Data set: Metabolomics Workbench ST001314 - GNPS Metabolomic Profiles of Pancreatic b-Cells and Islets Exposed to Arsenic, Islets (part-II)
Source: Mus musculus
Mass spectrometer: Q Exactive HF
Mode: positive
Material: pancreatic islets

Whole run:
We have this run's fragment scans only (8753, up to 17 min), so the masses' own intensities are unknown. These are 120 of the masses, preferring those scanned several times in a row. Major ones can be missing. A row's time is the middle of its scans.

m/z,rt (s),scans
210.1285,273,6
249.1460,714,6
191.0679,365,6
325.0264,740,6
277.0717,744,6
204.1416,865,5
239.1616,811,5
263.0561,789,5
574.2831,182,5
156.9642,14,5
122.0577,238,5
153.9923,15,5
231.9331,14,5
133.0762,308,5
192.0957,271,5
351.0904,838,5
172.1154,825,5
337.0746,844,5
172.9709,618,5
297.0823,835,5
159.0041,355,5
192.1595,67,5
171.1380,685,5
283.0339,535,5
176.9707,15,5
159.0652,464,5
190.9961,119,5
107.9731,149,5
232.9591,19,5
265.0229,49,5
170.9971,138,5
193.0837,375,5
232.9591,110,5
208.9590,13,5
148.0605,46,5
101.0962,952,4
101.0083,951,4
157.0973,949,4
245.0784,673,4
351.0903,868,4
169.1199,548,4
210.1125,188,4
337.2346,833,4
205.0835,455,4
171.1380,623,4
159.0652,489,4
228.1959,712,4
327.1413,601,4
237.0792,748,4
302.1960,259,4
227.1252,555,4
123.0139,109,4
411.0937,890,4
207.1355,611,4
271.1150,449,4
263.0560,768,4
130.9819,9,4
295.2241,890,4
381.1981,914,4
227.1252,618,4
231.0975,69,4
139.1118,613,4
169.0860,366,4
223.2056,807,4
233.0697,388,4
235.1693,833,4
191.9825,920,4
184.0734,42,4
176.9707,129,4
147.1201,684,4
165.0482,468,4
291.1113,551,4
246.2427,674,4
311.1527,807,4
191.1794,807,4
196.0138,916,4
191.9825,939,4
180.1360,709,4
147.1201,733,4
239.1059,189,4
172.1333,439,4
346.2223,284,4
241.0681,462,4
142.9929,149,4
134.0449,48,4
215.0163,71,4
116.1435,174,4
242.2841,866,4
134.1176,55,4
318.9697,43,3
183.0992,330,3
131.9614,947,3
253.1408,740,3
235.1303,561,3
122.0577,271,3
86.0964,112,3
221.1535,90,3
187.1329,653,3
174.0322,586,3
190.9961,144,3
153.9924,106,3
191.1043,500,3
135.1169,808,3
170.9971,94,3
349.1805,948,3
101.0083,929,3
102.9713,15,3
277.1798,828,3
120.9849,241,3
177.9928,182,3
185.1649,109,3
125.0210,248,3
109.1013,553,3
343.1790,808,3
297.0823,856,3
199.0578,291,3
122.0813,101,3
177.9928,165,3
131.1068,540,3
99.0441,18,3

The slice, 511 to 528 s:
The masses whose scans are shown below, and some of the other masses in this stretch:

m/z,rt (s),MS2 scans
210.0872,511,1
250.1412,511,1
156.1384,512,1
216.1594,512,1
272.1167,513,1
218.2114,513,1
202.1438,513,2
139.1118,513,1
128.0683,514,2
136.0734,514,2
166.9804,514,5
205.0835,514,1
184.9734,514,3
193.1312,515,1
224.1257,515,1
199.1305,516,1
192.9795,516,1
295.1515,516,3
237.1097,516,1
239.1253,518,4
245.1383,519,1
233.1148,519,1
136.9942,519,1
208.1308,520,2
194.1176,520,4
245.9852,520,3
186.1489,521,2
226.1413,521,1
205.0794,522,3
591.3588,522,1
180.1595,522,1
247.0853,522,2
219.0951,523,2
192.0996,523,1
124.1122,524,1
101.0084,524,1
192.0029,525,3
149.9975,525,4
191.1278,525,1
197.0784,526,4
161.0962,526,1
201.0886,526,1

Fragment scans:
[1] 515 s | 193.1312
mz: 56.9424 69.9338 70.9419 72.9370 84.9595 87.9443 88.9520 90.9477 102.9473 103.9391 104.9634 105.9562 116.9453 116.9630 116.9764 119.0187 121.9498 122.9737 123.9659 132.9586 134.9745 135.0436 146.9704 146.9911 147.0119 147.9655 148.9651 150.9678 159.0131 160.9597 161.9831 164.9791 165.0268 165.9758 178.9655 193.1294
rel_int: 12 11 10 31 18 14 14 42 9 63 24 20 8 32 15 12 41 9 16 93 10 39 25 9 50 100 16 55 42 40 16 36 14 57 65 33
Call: Likely inorganic or metal-containing ion.

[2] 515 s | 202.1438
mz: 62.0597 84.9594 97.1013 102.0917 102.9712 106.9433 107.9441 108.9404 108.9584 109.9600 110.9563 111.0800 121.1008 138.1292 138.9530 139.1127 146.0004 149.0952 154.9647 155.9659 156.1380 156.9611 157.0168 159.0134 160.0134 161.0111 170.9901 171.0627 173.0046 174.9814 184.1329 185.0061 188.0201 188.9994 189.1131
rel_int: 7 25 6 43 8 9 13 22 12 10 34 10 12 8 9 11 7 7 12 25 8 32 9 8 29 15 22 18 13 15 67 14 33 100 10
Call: Best ion formula, uncertain: C10H20NO3+. Much of the strong signal is not assigned to this ion.

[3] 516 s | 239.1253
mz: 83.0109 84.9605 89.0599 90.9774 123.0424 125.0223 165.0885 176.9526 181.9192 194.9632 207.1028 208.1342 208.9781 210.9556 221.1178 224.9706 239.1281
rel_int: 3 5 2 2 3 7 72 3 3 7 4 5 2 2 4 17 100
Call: No formula scored well. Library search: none.

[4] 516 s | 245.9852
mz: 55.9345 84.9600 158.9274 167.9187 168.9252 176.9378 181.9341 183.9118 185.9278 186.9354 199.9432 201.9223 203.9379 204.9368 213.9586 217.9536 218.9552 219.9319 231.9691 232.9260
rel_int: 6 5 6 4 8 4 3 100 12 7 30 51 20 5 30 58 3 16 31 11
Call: Likely inorganic or metal-containing ion.

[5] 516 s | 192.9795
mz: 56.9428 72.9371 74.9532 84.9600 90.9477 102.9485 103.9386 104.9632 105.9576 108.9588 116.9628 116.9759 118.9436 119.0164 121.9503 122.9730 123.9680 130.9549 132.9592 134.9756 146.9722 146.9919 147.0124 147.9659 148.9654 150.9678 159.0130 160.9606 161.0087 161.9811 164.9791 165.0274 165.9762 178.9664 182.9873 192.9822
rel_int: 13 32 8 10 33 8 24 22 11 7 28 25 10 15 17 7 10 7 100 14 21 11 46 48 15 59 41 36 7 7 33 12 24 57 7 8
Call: Likely inorganic or metal-containing ion.

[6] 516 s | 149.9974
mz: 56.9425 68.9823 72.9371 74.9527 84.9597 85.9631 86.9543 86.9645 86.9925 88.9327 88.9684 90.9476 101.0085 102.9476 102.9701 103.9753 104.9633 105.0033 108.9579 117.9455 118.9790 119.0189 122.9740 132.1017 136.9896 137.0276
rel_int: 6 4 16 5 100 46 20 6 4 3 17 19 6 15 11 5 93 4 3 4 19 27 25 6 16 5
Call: Likely inorganic or metal-containing ion.

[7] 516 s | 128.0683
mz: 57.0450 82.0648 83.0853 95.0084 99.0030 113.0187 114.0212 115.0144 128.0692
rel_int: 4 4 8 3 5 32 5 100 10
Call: Composition C4H11NNaO2+; not identified further. Another ion of the same compound would help confirm this. Much of the strong signal is not assigned to this ion.

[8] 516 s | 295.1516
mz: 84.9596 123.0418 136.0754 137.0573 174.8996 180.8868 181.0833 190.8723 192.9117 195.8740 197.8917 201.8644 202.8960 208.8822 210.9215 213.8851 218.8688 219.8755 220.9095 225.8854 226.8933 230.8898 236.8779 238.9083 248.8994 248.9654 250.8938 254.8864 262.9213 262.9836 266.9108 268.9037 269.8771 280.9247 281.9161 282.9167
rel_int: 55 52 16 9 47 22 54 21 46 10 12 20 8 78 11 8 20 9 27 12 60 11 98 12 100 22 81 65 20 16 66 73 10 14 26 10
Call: Likely inorganic or metal-containing ion. A better scan would help confirm this.

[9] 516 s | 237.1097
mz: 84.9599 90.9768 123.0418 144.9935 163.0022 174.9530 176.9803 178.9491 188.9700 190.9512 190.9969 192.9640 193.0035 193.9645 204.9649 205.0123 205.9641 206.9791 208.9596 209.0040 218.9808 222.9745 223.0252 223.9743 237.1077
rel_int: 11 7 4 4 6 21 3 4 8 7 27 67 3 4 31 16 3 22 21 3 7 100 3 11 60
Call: Likely inorganic or metal-containing ion.

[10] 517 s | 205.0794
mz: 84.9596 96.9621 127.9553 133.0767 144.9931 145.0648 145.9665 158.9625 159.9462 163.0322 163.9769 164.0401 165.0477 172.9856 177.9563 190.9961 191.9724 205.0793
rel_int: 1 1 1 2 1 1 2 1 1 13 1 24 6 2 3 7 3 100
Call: Best ion formula, uncertain: C11H13N2S+. The call may need more than this one scan.
Fragment ions: m/z 205.0793 precursor; m/z 165.0477 C8H9N2S+ (loss of C3H4); m/z 164.0401 C8H8N2S+•; m/z 163.0322 C8H7N2S+ (loss of C3H6); m/z 133.0767 C8H9N2+ (loss of C3H4S)
Structure candidates for C11H12N2S [M+H]+, most likely first: 0.10 6-methyl-2-prop-2-enylsulfanyl-1H-benzimidazole, C=CCSc1nc2ccc(C)cc2[nH]1; 0.04 7-methyl-3,4-dihydro-2H-[1,3]thiazino[3,2-a]benzimidazole, Cc1ccc2nc3n(c2c1)CCCS3; 0.86 something else

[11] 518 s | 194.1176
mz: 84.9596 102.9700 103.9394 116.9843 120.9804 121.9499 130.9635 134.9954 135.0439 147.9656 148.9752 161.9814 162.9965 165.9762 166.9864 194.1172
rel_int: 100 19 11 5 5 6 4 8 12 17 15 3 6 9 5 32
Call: Best ion formula, uncertain: C11H16NO2+. The call may need more than this one scan. Much of the strong signal is not assigned to this ion.

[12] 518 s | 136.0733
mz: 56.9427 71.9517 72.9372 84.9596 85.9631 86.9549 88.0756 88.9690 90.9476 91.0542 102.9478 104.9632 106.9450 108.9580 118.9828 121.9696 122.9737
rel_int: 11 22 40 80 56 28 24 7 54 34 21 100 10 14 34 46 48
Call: Likely inorganic or metal-containing ion.

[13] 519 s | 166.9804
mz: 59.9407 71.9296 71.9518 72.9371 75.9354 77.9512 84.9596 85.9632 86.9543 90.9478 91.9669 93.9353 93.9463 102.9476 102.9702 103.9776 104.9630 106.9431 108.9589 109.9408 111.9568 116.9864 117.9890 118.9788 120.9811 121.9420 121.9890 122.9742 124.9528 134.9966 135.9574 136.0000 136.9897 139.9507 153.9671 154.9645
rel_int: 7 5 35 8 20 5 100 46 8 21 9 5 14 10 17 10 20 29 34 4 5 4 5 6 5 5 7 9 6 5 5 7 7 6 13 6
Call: Likely inorganic or metal-containing ion.

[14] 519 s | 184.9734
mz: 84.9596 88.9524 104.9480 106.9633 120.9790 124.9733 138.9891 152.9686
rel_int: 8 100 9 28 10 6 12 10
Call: Likely inorganic or metal-containing ion.

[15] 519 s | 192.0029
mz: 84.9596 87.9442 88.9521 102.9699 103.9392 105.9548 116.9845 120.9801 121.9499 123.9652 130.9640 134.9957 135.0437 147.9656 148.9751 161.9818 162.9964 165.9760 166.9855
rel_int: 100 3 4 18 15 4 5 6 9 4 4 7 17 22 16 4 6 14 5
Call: Likely inorganic or metal-containing ion.

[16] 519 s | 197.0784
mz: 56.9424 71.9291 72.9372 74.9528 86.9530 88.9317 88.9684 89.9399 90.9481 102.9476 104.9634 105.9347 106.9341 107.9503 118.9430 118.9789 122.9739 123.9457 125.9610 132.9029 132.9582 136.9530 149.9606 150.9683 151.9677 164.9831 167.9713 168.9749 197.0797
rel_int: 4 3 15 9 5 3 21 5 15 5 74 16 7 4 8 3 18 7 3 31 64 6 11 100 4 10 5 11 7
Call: Likely inorganic or metal-containing ion.

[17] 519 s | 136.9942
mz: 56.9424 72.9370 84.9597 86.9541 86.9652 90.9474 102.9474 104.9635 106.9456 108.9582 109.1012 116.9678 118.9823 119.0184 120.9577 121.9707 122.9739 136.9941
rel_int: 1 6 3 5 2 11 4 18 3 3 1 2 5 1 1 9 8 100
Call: Likely inorganic or metal-containing ion.

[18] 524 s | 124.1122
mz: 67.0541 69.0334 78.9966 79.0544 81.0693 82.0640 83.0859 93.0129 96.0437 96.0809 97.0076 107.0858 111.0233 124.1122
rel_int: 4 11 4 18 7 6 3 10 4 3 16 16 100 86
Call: Best ion formula, uncertain: C8H14N+.

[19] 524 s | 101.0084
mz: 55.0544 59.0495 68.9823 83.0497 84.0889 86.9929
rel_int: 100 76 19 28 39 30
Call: Precursor loses CH4O to 68.9823. No formula scored well. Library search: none.

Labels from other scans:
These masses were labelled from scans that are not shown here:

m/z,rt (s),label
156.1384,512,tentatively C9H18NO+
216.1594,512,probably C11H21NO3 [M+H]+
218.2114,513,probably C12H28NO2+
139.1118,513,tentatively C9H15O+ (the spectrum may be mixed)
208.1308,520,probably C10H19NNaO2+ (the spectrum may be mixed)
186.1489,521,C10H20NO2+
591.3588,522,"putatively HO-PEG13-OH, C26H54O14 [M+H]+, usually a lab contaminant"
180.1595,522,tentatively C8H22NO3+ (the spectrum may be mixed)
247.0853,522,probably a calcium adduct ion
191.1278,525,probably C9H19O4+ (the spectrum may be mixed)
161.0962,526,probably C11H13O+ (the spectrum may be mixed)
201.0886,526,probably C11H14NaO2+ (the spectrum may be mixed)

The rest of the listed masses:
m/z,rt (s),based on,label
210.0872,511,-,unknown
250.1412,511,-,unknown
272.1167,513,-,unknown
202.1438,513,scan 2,tentatively C10H20NO3+ (the spectrum may be mixed)
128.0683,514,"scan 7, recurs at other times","probably C4H11NNaO2+ (the spectrum may be mixed) (perhaps background, or a peak's tail)"
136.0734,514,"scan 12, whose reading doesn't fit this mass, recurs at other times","unknown (perhaps background, or a peak's tail)"
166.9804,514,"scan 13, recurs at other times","probably an inorganic or metal-containing ion (perhaps background, or a peak's tail)"
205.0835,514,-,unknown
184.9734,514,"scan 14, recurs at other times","probably an inorganic or metal-containing ion (perhaps background, or a peak's tail)"
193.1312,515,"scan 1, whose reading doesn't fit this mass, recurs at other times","unknown (perhaps background, or a peak's tail)"
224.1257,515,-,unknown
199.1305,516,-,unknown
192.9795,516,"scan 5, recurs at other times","probably an inorganic or metal-containing ion (perhaps background, or a peak's tail)"
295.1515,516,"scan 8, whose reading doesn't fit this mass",unknown
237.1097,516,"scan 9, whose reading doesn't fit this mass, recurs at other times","unknown (perhaps background, or a peak's tail)"
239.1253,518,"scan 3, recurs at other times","unknown (perhaps background, or a peak's tail)"
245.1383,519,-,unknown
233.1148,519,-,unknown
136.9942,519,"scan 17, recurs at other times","probably an inorganic or metal-containing ion (perhaps background, or a peak's tail)"
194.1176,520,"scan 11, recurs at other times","tentatively C11H16NO2+ (the spectrum may be mixed) (perhaps background, or a peak's tail)"
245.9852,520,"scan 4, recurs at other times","probably an inorganic or metal-containing ion (perhaps background, or a peak's tail)"
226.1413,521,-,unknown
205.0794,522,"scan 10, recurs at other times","tentatively C11H13N2S+ (perhaps background, or a peak's tail)"
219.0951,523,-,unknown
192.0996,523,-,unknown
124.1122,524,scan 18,tentatively C8H14N+
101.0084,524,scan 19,unknown
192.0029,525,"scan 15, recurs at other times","probably an inorganic or metal-containing ion (perhaps background, or a peak's tail)"
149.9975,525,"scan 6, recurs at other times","probably an inorganic or metal-containing ion (perhaps background, or a peak's tail)"
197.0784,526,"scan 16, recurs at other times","probably an inorganic or metal-containing ion (perhaps background, or a peak's tail)"